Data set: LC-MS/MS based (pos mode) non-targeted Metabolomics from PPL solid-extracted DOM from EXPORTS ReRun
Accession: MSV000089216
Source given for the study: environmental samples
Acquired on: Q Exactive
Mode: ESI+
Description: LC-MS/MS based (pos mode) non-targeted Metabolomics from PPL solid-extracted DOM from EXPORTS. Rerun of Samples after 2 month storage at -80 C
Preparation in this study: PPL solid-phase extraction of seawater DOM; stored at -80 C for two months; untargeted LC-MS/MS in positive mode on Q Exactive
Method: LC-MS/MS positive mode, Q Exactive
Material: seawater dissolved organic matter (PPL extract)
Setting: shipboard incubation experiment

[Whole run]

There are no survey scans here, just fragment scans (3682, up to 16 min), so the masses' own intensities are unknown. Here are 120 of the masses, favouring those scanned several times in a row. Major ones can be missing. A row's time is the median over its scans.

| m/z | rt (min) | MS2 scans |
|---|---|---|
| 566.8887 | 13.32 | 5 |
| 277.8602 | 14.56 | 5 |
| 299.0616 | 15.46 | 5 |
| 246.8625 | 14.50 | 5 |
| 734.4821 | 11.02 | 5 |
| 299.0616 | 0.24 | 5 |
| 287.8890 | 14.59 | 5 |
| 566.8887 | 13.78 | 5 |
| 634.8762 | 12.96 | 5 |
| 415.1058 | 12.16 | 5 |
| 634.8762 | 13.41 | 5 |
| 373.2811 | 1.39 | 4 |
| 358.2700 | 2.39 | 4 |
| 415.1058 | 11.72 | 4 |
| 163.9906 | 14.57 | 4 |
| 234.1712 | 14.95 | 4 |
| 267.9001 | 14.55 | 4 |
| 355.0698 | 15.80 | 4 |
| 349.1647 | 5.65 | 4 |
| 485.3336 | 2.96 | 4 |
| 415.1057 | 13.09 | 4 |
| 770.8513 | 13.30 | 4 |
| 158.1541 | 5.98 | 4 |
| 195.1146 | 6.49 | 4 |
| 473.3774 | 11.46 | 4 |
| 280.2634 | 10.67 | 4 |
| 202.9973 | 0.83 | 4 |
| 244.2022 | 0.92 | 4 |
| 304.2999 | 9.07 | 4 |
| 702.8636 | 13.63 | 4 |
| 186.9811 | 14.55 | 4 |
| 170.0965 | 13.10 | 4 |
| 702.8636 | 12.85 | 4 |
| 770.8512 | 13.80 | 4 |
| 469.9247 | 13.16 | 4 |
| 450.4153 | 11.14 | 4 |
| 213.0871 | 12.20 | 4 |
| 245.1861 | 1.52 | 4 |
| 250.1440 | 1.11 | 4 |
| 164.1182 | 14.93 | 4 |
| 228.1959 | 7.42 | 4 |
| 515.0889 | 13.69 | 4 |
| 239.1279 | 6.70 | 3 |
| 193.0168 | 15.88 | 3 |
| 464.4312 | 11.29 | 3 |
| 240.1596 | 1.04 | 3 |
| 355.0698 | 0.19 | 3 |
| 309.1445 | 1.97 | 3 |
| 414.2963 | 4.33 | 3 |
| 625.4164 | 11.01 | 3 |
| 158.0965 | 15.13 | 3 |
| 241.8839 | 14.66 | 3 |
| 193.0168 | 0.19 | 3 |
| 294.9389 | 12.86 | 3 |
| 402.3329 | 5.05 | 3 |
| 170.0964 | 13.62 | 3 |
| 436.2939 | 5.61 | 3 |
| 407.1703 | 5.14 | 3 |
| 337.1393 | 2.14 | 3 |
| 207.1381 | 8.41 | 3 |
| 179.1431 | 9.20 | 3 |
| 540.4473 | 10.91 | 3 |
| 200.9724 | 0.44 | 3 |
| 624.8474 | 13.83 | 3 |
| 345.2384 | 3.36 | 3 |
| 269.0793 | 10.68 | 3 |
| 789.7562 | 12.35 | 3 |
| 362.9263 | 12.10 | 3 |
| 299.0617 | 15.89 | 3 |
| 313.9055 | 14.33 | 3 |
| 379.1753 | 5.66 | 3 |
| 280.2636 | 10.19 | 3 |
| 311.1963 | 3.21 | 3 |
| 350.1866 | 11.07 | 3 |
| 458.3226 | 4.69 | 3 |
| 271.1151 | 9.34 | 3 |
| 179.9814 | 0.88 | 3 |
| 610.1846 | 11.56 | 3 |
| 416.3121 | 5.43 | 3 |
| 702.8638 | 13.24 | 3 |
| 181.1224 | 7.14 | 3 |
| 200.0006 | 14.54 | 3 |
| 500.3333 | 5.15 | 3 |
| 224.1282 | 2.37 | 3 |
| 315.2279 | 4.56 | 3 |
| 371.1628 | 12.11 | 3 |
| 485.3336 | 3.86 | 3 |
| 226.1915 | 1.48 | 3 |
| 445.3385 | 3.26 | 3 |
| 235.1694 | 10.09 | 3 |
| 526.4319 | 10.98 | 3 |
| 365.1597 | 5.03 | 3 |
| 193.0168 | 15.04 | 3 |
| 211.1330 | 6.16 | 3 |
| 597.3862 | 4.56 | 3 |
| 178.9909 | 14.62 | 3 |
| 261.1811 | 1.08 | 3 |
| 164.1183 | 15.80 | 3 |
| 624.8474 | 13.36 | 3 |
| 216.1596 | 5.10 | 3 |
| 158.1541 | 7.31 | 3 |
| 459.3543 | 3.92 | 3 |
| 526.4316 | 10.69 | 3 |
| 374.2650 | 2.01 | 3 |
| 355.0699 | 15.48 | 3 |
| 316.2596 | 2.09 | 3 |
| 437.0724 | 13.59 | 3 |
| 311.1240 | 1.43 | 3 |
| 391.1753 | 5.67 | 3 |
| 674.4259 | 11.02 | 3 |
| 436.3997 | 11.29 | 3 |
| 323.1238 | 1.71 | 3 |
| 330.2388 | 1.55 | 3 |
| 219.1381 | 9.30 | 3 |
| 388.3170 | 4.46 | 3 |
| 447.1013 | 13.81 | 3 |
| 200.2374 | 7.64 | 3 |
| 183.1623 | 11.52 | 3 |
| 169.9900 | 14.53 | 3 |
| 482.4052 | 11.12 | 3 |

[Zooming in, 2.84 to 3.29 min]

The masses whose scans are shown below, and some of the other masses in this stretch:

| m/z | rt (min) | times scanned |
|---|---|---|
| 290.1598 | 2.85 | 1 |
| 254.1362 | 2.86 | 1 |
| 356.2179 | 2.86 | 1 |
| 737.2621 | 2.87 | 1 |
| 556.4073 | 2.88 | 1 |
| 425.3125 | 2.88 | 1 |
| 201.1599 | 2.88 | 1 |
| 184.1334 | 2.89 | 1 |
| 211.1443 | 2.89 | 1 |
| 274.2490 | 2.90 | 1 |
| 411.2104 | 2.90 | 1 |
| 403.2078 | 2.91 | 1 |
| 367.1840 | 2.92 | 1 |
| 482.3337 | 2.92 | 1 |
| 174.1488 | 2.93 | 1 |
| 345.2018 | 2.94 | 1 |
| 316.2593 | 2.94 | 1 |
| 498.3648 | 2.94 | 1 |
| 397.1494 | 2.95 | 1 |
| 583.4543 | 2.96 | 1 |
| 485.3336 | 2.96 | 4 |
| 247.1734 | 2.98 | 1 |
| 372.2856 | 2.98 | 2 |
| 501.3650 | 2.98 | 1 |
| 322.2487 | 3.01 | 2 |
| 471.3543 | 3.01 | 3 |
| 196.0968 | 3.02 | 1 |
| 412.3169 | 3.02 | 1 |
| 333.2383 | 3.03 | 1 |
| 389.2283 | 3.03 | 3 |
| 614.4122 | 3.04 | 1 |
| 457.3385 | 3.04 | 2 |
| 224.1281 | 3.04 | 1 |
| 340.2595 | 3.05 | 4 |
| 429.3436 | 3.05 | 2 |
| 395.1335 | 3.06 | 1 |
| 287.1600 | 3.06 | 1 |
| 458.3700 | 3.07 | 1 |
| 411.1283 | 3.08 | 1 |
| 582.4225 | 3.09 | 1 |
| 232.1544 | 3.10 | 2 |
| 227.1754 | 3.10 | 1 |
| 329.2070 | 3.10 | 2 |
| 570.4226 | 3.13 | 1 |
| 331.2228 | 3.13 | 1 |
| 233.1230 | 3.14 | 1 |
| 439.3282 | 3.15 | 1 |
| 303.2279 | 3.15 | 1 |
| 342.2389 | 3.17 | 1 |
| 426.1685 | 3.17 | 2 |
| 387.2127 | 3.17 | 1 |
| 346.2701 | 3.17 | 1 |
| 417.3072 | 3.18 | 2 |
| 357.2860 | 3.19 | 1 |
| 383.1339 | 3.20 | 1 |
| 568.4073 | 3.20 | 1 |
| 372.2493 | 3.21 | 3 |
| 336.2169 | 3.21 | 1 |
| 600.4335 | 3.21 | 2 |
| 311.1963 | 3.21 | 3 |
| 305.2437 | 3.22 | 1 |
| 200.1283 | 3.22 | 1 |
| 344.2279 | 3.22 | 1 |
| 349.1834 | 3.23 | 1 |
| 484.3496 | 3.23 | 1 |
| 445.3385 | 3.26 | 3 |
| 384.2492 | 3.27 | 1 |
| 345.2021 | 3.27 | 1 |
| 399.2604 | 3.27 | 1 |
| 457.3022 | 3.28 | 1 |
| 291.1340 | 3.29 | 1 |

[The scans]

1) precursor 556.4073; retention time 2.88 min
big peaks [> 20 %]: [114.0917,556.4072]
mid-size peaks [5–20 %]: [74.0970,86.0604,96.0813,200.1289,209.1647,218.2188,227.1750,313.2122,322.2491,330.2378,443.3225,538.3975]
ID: Losses from the precursor: H2O to 538.3975. Fragments with one fitting formula: 114.0917 C6H12NO+, 96.0813 C6H10N+, 86.0604 C4H8NO+, 74.0970 C4H12N+. No formula scored well. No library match.

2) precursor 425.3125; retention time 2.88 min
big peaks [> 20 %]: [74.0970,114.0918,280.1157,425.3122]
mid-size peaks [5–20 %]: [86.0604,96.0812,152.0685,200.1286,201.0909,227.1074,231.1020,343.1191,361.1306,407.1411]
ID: Fragments with one fitting formula: 114.0918 C6H12NO+, 96.0812 C6H10N+, 86.0604 C4H8NO+, 74.0970 C4H12N+. No formula scored well. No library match.

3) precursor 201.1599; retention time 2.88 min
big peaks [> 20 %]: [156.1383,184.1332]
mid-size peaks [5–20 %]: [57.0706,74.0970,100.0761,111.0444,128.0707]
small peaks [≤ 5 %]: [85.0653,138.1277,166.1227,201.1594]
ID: C10H21N2O2+; most likely C10H20N2O2 as [M+H]+. No structure assigned. (p = 0.99). Class: Fatty Acyls.
Chance of each structure for C10H20N2O2 [M+H]+: N'-butylhexanediamide, CCCCNC(=O)CCCCC(N)=O, p=0.27; other, p=0.73
Assigned peaks: m/z 57.0706 C4H9+ (C6H12N2O2 lost); m/z 74.0970 C4H12N+ (C6H9NO2 lost); m/z 85.0653 C5H9O+ (C5H12N2O lost); m/z 100.0761 C5H10NO+ (C5H11NO lost); m/z 128.0707 C6H10NO2+ (C4H11N lost); m/z 156.1383 C9H18NO+ (CH3NO lost); m/z 184.1332 C10H18NO2+ (NH3 lost); m/z 201.1594 C10H21N2O2+ (precursor)

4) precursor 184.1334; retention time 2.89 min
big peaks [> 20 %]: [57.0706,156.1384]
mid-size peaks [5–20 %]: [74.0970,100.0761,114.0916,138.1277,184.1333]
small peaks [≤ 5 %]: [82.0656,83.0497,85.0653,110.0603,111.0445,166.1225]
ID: Elutes with scan 3, and together they fit one molecule, C10H20N2O2, as [M+H]+ there and [M+H-NH3]+ here. That would make the ion C10H18NO2+.
Assigned peaks: m/z 57.0706 C4H9+ (C6H9NO2 lost); m/z 74.0970 C4H12N+ (C6H6O2 lost); m/z 85.0653 C5H9O+ (C5H9NO lost); m/z 100.0761 C5H10NO+ (C5H8O lost); m/z 114.0916 C6H12NO+ (C4H6O lost); m/z 138.1277 C9H16N+ (CH2O2 lost); m/z 156.1384 C9H18NO+ (CO lost); m/z 184.1333 C10H18NO2+ (precursor)

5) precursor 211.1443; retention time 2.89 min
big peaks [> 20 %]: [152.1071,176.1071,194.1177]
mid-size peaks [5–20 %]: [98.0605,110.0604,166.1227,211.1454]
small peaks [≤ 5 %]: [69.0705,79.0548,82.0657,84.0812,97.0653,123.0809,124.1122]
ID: Ion formula C11H19N2O2+; adduct and structure open. (p = 1.00).
Assigned peaks: m/z 98.0605 C5H8NO+ (C6H11NO lost); m/z 110.0604 C6H8NO+ (C5H11NO lost); m/z 152.1071 C9H14NO+ (C2H5NO lost); m/z 166.1227 C10H16NO+ (CH3NO lost); m/z 176.1071 C11H14NO+ (H2O + NH3 lost); m/z 194.1177 C11H16NO2+ (NH3 lost); m/z 211.1454 C11H19N2O2+ (precursor)

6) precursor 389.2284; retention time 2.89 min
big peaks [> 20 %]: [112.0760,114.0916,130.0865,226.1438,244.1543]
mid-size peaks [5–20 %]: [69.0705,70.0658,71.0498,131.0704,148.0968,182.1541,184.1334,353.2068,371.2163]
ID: C18H33N2O7+; most likely C18H32N2O7 as [M+H]+. No structure assigned. (p = 0.87).
Assigned peaks: m/z 69.0705 C5H9+; m/z 70.0658 C4H8N+; m/z 71.0498 C4H7O+; m/z 112.0760 C6H10NO+; m/z 114.0916 C6H12NO+; m/z 130.0865 C6H12NO2+; m/z 131.0704 C6H11O3+; m/z 148.0968 C6H14NO3+; m/z 182.1541 C11H20NO+; m/z 184.1334 C10H18NO2+; m/z 226.1438 C12H20NO3+ (C6H13NO4 lost); m/z 244.1543 C12H22NO4+ (C6H11NO3 lost)

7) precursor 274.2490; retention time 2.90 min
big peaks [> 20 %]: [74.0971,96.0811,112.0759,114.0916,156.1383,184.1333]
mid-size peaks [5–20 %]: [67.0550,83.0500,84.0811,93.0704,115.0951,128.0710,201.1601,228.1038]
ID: Fragments with one fitting formula: 114.0916 C6H12NO+, 96.0811 C6H10N+, 84.0811 C5H10N+, 74.0971 C4H12N+. Tentative formulas, best first: C14H32N3O2+, score 0.09. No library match.

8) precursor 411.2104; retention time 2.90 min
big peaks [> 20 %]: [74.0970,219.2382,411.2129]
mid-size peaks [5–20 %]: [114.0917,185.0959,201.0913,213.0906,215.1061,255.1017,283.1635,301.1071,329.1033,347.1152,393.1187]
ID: C18H32N2NaO7+; most likely C18H32N2O7 as [M+Na]+. No structure assigned. Another ion of the same compound would help confirm this. (p = 0.81).
Assigned peaks: m/z 74.0970 C4H12N+; m/z 114.0917 C6H12NO+; m/z 185.0959 C13H13O+; m/z 201.0913 C13H13O2+; m/z 255.1017 C16H15O3+; m/z 283.1635 C12H24N2NaO4+ (C6H8O3 lost); m/z 411.2129 C18H32N2NaO7+ (precursor)

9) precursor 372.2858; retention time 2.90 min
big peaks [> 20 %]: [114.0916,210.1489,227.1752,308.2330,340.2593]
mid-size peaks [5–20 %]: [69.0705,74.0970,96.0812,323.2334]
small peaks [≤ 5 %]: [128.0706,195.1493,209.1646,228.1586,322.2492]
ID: C19H38N3O4+; most likely C19H37N3O4 as [M+H]+. No structure assigned. (p = 0.86).
Assigned peaks: m/z 69.0705 C5H9+; m/z 74.0970 C4H12N+; m/z 96.0812 C6H10N+; m/z 114.0916 C6H12NO+; m/z 209.1646 C12H21N2O+ (C7H17NO3 lost); m/z 210.1489 C12H20NO2+ (C7H18N2O2 lost); m/z 227.1752 C12H23N2O2+ (C7H15NO2 lost); m/z 323.2334 C18H31N2O3+

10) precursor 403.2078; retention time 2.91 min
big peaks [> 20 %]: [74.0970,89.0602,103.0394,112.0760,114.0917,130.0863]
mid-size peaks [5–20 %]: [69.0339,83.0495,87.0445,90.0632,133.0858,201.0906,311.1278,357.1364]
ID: Tentative formulas, best first: C18H31N2O8+, score 0.54. Under C18H31N2O8+: peaks explained: 133.0858 C6H13O3+, 130.0863 C6H12NO2+, 114.0917 C6H12NO+, 112.0760 C6H10NO+, 103.0394 C4H7O3+, 89.0602 C4H9O2+, 87.0445 C4H7O2+, 83.0495 C5H7O+, 74.0970 C4H12N+, 69.0339 C4H5O+. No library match.

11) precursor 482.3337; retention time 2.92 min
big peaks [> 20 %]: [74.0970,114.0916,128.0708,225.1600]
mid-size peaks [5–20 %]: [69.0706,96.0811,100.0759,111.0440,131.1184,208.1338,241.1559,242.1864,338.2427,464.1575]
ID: Fragments with one fitting formula: 131.1184 C6H15N2O+, 128.0708 C6H10NO2+, 114.0916 C6H12NO+, 111.0440 C6H7O2+, 100.0759 C5H10NO+, 96.0811 C6H10N+, 74.0970 C4H12N+. Tentative formulas, best first: C24H44N5O5+, score 0.29. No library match.

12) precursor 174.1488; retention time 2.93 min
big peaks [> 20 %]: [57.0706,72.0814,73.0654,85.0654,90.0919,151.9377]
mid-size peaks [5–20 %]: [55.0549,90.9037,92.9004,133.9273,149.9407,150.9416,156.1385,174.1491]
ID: C9H20NO2+; most likely C9H19NO2 as [M+H]+. No structure assigned. (p = 0.98).
Chance of each structure for C9H19NO2 [M+H]+: N-(4-hydroxybutyl)pentanamide, CCCCC(=O)NCCCCO, p=0.37; other, p=0.63
Assigned peaks: m/z 55.0549 C4H7+ (C5H13NO2 lost); m/z 57.0706 C4H9+ (C5H11NO2 lost); m/z 72.0814 C4H10N+ (C5H10O2 lost); m/z 73.0654 C4H9O+ (C5H11NO lost); m/z 85.0654 C5H9O+ (C4H11NO lost); m/z 90.0919 C4H12NO+ (C5H8O lost); m/z 156.1385 C9H18NO+ (H2O lost); m/z 174.1491 C9H20NO2+ (precursor)

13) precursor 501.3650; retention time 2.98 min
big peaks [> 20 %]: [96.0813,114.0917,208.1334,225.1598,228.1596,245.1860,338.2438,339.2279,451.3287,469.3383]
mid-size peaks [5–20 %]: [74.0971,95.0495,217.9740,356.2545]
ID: Best ion formula, uncertain: C25H49N4O6+. (p = 0.53).
Assigned peaks: m/z 74.0971 C4H12N+; m/z 95.0495 C6H7O+; m/z 96.0813 C6H10N+; m/z 114.0917 C6H12NO+; m/z 208.1334 C12H18NO2+; m/z 225.1598 C12H21N2O2+; m/z 228.1596 C12H22NO3+; m/z 245.1860 C12H25N2O3+; m/z 356.2545 C18H34N3O4+ (C7H15NO2 lost); m/z 451.3287 C24H43N4O4+

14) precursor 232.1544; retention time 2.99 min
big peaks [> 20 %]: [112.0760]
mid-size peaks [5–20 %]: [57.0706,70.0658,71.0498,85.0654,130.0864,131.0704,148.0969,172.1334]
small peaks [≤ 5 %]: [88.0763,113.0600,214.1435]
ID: Ion formula C11H22NO4+; adduct and structure open. (p = 1.00).
Assigned peaks: m/z 57.0706 C4H9+ (C7H13NO4 lost); m/z 70.0658 C4H8N+ (C7H14O4 lost); m/z 71.0498 C4H7O+ (C7H15NO3 lost); m/z 85.0654 C5H9O+ (C6H13NO3 lost); m/z 88.0763 C4H10NO+ (C7H12O3 lost); m/z 112.0760 C6H10NO+ (C5H12O3 lost); m/z 130.0864 C6H12NO2+ (C5H10O2 lost); m/z 131.0704 C6H11O3+ (C5H11NO lost); m/z 148.0969 C6H14NO3+ (C5H8O lost); m/z 172.1334 C9H18NO2+ (C2H4O2 lost); m/z 214.1435 C11H20NO3+ (H2O lost)

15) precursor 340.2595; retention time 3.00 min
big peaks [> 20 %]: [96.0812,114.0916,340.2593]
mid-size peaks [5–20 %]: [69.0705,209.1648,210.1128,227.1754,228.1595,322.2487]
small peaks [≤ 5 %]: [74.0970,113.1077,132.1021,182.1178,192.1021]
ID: Ion formula C18H34N3O3+; adduct and structure open. (p = 0.99).
Assigned peaks: m/z 69.0705 C5H9+; m/z 96.0812 C6H10N+; m/z 113.1077 C6H13N2+; m/z 114.0916 C6H12NO+; m/z 132.1021 C6H14NO2+; m/z 182.1178 C10H16NO2+ (C8H18N2O lost); m/z 209.1648 C12H21N2O+ (C6H13NO2 lost); m/z 210.1128 C11H16NO3+ (C7H18N2 lost); m/z 227.1754 C12H23N2O2+ (C6H11NO lost); m/z 228.1595 C12H22NO3+ (C6H12N2 lost); m/z 340.2593 C18H34N3O3+ (precursor)

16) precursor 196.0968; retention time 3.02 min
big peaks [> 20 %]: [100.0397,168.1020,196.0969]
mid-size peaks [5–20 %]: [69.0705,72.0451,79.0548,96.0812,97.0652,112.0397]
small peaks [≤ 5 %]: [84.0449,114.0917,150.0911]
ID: Ion formula C10H14NO3+; adduct and structure open. (p = 1.00).
Assigned peaks: m/z 69.0705 C5H9+ (C5H5NO3 lost); m/z 72.0451 C3H6NO+ (C7H8O2 lost); m/z 79.0548 C6H7+ (C4H7NO3 lost); m/z 84.0449 C4H6NO+ (C6H8O2 lost); m/z 96.0812 C6H10N+ (C4H4O3 lost); m/z 97.0652 C6H9O+ (C4H5NO2 lost); m/z 100.0397 C4H6NO2+ (C6H8O lost); m/z 112.0397 C5H6NO2+ (C5H8O lost); m/z 114.0917 C6H12NO+ (C4H2O2 lost); m/z 168.1020 C9H14NO2+ (CO lost); m/z 196.0969 C10H14NO3+ (precursor)

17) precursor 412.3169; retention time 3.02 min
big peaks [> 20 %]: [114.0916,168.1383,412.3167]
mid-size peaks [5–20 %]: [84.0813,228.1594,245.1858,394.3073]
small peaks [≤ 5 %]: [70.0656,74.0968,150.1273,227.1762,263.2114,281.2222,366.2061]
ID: Best ion formula, uncertain: C22H42N3O4+. (p = 0.60).
Assigned peaks: m/z 70.0656 C4H8N+; m/z 74.0968 C4H12N+; m/z 84.0813 C5H10N+; m/z 114.0916 C6H12NO+; m/z 150.1273 C10H16N+; m/z 168.1383 C10H18NO+; m/z 227.1762 C12H23N2O2+ (C10H19NO2 lost); m/z 228.1594 C12H22NO3+ (C10H20N2O lost); m/z 245.1858 C12H25N2O3+ (C10H17NO lost); m/z 394.3073 C22H40N3O3+ (H2O lost); m/z 412.3167 C22H42N3O4+ (precursor)

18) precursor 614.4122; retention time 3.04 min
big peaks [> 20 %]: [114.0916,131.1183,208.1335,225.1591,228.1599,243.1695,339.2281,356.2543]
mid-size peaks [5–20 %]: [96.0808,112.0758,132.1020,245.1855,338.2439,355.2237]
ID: Fragments with one fitting formula: 132.1020 C6H14NO2+, 131.1183 C6H15N2O+, 114.0916 C6H12NO+, 112.0758 C6H10NO+, 96.0808 C6H10N+. No formula scored well. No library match.

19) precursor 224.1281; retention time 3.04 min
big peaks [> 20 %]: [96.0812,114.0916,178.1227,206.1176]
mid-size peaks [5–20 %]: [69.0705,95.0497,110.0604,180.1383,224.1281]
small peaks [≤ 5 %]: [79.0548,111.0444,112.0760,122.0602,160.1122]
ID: Ion formula C12H18NO3+; adduct and structure open. (p = 1.00).
Assigned peaks: m/z 69.0705 C5H9+ (C7H9NO3 lost); m/z 95.0497 C6H7O+ (C6H11NO2 lost); m/z 96.0812 C6H10N+ (C6H8O3 lost); m/z 110.0604 C6H8NO+ (C6H10O2 lost); m/z 111.0444 C6H7O2+ (C6H11NO lost); m/z 114.0916 C6H12NO+ (C6H6O2 lost); m/z 160.1122 C11H14N+ (CH2O2 + H2O lost); m/z 178.1227 C11H16NO+ (CH2O2 lost); m/z 180.1383 C11H18NO+ (CO2 lost); m/z 206.1176 C12H16NO2+ (H2O lost); m/z 224.1281 C12H18NO3+ (precursor)

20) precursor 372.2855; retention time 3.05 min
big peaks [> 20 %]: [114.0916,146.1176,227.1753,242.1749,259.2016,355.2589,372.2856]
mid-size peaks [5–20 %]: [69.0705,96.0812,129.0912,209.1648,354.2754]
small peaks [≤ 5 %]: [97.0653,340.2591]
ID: C19H38N3O4+; most likely C19H37N3O4 as [M+H]+. No structure assigned. (p = 1.00). Class: Fatty Acyls.
Chance of each structure for C19H37N3O4 [M+H]+: COC(=O)CCCCCNC(=O)CCCCCNC(=O)CCCCCN (in silico), p=0.17; other, p=0.83
Assigned peaks: m/z 69.0705 C5H9+; m/z 96.0812 C6H10N+; m/z 97.0653 C6H9O+; m/z 114.0916 C6H12NO+; m/z 129.0912 C7H13O2+; m/z 146.1176 C7H16NO2+; m/z 209.1648 C12H21N2O+ (C7H17NO3 lost); m/z 227.1753 C12H23N2O2+ (C7H15NO2 lost); m/z 242.1749 C13H24NO3+ (C6H14N2O lost); m/z 259.2016 C13H27N2O3+ (C6H11NO lost); m/z 354.2754 C19H36N3O3+ (H2O lost); m/z 372.2856 C19H38N3O4+ (precursor)

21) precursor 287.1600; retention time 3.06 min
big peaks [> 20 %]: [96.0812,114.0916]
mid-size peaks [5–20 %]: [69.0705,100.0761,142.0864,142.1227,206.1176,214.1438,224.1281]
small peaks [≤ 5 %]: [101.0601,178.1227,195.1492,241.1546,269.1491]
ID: Ion formula C13H23N2O5+; adduct and structure open. (p = 0.99).
Assigned peaks: m/z 69.0705 C5H9+; m/z 96.0812 C6H10N+ (C7H13NO5 lost); m/z 100.0761 C5H10NO+ (C8H13NO4 lost); m/z 114.0916 C6H12NO+ (C7H11NO4 lost); m/z 142.0864 C7H12NO2+ (C6H11NO3 lost); m/z 142.1227 C8H16NO+ (C5H7NO4 lost); m/z 178.1227 C11H16NO+ (C2H7NO4 lost); m/z 206.1176 C12H16NO2+; m/z 214.1438 C11H20NO3+ (C2H3NO2 lost); m/z 224.1281 C12H18NO3+ (CH5NO2 lost); m/z 241.1546 C12H21N2O3+ (CH2O2 lost)

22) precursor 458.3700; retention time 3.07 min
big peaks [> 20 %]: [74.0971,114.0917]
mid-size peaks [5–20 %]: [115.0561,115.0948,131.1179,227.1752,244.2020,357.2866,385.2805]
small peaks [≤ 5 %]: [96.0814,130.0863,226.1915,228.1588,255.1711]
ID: Fragments with one fitting formula: 131.1179 C6H15N2O+, 114.0917 C6H12NO+, 74.0971 C4H12N+. No formula scored well. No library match.

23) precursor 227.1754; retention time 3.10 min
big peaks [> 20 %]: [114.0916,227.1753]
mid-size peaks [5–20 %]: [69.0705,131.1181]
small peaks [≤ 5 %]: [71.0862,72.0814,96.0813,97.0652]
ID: Ion formula C12H23N2O2+; adduct and structure open. (p = 0.98).
Assigned peaks: m/z 69.0705 C5H9+ (C7H14N2O2 lost); m/z 114.0916 C6H12NO+ (C6H11NO lost); m/z 131.1181 C6H15N2O+ (C6H8O lost); m/z 227.1753 C12H23N2O2+ (precursor)

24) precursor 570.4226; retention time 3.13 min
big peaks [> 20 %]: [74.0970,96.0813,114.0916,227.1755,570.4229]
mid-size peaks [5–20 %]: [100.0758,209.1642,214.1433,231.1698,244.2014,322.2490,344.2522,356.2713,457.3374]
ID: C29H56N5O6+; most likely C29H55N5O6 as [M+H]+. No structure assigned. (p = 0.85).
Assigned peaks: m/z 74.0970 C4H12N+; m/z 96.0813 C6H10N+; m/z 100.0758 C5H10NO+; m/z 114.0916 C6H12NO+; m/z 209.1642 C10H19N5+•; m/z 227.1755 C12H23N2O2+; m/z 322.2490 C18H32N3O2+; m/z 570.4229 C29H56N5O6+ (precursor)

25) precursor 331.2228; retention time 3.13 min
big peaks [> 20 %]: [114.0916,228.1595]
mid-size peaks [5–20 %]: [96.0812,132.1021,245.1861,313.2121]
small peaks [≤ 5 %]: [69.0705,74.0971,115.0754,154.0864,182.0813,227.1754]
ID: C16H31N2O5+; most likely C16H30N2O5 as [M+H]+. No structure assigned. (p = 0.86).
Assigned peaks: m/z 96.0812 C6H10N+; m/z 114.0916 C6H12NO+; m/z 132.1021 C6H14NO2+ (C10H17NO3 lost); m/z 182.0813 C9H12NO3+; m/z 227.1754 C12H23N2O2+ (C4H8O3 lost); m/z 228.1595 C12H22NO3+ (C4H9NO2 lost); m/z 245.1861 C12H25N2O3+ (C4H6O2 lost)

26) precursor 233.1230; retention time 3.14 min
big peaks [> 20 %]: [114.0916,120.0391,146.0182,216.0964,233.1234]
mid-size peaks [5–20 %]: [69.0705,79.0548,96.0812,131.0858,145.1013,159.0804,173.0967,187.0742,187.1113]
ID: Losses from the precursor: NH3 to 216.0964. Fragments with one fitting formula: 69.0705 C5H9+. No formula scored well. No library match.

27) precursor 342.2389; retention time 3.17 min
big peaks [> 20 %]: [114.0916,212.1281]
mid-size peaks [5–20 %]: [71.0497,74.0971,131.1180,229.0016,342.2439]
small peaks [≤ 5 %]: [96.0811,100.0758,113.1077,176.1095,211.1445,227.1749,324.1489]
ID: C17H32N3O4+; most likely C17H31N3O4 as [M+H]+. No structure assigned. (p = 0.98).
Assigned peaks: m/z 71.0497 C4H7O+; m/z 74.0971 C4H12N+; m/z 96.0811 C6H10N+; m/z 114.0916 C6H12NO+; m/z 131.1180 C6H15N2O+; m/z 212.1281 C11H18NO3+ (C6H14N2O lost); m/z 342.2439 C17H32N3O4+ (precursor)

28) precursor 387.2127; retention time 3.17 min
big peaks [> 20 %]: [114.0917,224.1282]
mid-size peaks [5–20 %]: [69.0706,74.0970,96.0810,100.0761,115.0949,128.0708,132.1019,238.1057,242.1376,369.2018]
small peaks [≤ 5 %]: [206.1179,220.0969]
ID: Best ion formula, uncertain: C18H31N2O7+. (p = 0.56).
Assigned peaks: m/z 69.0706 C5H9+; m/z 74.0970 C4H12N+; m/z 96.0810 C6H10N+; m/z 100.0761 C5H10NO+; m/z 114.0917 C6H12NO+; m/z 128.0708 C6H10NO2+; m/z 132.1019 C6H14NO2+; m/z 206.1179 C12H16NO2+ (C6H15NO5 lost); m/z 224.1282 C12H18NO3+ (C6H13NO4 lost)

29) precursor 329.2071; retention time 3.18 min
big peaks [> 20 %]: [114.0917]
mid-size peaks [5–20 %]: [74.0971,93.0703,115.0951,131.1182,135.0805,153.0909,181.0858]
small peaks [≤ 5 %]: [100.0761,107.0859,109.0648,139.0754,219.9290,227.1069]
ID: C16H29N2O5+; most likely C16H28N2O5 as [M+H]+. No structure assigned. (p = 0.84).
Assigned peaks: m/z 74.0971 C4H12N+; m/z 93.0703 C7H9+; m/z 114.0917 C6H12NO+; m/z 131.1182 C6H15N2O+ (C10H14O4 lost); m/z 135.0805 C9H11O+ (C7H18N2O4 lost); m/z 139.0754 C8H11O2+ (C8H18N2O3 lost); m/z 153.0909 C9H13O2+ (C7H16N2O3 lost); m/z 181.0858 C10H13O3+ (C6H16N2O2 lost)

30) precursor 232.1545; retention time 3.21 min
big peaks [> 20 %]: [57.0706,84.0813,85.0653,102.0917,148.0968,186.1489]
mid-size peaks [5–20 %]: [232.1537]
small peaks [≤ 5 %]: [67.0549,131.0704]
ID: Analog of Thr-C5:0 (CCCCC(=O)NC(C(=O)O)C(C)O); mass difference +28.0313, +C2H4. Likely C11H21NO4, observed as [M+H]+. The link is tentative.
Assigned peaks: m/z 57.0706 C4H9+ (C7H13NO4 lost); m/z 84.0813 C5H10N+ (C6H12O4 lost); m/z 85.0653 C5H9O+ (C6H13NO3 lost); m/z 102.0917 C5H12NO+ (C6H10O3 lost); m/z 148.0968 C6H14NO3+ (C5H8O lost); m/z 232.1537 C11H22NO4+ (precursor)

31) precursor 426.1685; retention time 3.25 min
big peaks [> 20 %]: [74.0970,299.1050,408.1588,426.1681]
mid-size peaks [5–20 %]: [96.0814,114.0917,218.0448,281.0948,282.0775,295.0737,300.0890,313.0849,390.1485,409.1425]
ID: C20H21FN7O3+ fits the precursor's mass; [M+H]+ of C20H20FN7O3. Structure not assigned.
Assigned peaks: m/z 74.0970 C4H12N+; m/z 96.0814 C6H10N+; m/z 114.0917 C6H12NO+; m/z 281.0948 C14H10FN6+ (C6H11NO3 lost); m/z 299.1050 C17H11N6+; m/z 300.0890 C17H10N5O+; m/z 390.1485 C20H17FN7O+ (2 H2O lost); m/z 408.1588 C20H19FN7O2+ (H2O lost); m/z 409.1425 C20H18FN6O3+ (NH3 lost); m/z 426.1681 C20H21FN7O3+ (precursor)

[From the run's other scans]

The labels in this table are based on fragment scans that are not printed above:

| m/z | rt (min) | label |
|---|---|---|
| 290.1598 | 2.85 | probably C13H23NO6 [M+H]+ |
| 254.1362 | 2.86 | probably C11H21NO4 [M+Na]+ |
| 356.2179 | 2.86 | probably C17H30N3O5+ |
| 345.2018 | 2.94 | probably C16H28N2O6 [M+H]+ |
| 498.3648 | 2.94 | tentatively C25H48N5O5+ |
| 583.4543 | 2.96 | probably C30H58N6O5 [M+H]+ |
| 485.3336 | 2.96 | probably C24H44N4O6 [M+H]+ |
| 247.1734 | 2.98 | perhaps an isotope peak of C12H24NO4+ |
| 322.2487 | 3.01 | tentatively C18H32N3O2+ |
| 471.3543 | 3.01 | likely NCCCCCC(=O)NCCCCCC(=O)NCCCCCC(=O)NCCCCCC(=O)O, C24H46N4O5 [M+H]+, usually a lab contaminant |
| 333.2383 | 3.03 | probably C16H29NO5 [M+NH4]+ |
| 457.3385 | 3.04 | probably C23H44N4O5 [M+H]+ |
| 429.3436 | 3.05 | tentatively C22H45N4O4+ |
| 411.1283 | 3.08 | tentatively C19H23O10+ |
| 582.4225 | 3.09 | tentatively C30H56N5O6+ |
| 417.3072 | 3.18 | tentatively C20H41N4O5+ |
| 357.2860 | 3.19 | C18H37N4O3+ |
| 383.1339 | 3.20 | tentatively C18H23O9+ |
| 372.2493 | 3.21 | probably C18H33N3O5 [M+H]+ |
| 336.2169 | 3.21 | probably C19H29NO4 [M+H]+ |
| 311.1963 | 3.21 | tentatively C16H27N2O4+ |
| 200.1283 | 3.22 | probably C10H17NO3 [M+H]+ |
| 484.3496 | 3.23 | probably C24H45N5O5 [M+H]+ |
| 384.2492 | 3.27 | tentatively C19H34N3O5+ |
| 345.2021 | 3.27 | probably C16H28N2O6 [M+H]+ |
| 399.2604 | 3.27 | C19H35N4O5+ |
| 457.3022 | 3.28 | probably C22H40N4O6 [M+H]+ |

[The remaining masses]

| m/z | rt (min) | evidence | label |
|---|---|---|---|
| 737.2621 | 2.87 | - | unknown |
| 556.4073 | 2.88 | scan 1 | unknown |
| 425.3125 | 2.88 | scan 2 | unknown |
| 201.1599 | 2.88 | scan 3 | probably C10H20N2O2 [M+H]+ |
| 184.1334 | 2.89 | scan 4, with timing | probably [M+H-NH3]+ of the molecule that gives 201.1599 (C10H20N2O2) |
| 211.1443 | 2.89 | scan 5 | C11H19N2O2+ |
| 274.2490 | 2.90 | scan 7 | unknown |
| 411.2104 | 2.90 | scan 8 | probably C18H32N2O7 [M+Na]+ |
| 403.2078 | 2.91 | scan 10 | unknown |
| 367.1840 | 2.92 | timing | probably [M+Na]+ of the molecule that gives 345.2018 (C16H28N2O6) |
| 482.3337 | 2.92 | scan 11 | unknown |
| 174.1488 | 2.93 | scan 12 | probably C9H19NO2 [M+H]+ |
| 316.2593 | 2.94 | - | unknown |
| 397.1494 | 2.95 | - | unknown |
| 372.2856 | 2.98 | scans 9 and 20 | probably C19H37N3O4 [M+H]+ |
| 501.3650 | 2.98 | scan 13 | tentatively C25H49N4O6+ |
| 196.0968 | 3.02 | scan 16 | C10H14NO3+ |
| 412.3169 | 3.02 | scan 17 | tentatively C22H42N3O4+ |
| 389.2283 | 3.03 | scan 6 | probably C18H32N2O7 [M+H]+ |
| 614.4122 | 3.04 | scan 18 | unknown |
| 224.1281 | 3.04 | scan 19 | C12H18NO3+ |
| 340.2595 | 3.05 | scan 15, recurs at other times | C18H34N3O3+ (perhaps background, or a peak's tail) |
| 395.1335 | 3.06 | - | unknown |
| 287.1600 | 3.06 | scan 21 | C13H23N2O5+ |
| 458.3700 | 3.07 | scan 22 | unknown |
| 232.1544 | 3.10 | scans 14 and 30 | probably C11H21NO4 [M+H]+ |
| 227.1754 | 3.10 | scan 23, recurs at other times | C12H23N2O2+ (perhaps background, or a peak's tail) |
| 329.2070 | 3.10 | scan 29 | probably C16H28N2O5 [M+H]+ |
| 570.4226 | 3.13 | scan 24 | probably C29H55N5O6 [M+H]+ |
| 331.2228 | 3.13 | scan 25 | probably C16H30N2O5 [M+H]+ |
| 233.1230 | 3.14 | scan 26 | unknown |
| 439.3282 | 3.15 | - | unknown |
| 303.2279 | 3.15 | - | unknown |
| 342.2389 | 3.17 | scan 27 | probably C17H31N3O4 [M+H]+ |
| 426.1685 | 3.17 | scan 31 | probably C20H20FN7O3 [M+H]+ |
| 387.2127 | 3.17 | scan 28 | tentatively C18H31N2O7+ |
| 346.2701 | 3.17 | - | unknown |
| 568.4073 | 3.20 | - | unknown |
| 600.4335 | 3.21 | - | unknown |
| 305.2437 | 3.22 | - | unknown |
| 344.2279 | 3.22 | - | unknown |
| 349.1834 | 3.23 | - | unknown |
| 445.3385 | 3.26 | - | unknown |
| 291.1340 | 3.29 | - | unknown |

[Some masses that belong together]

- At 2.88 min, 2 masses probably come from one molecule, C10H20N2O2: 201.1599 [M+H]+ and 184.1334 [M+H-NH3]+.
- At 2.94 min, 2 masses probably come from one molecule, C16H28N2O6: 345.2018 [M+H]+ and 367.1840 [M+Na]+.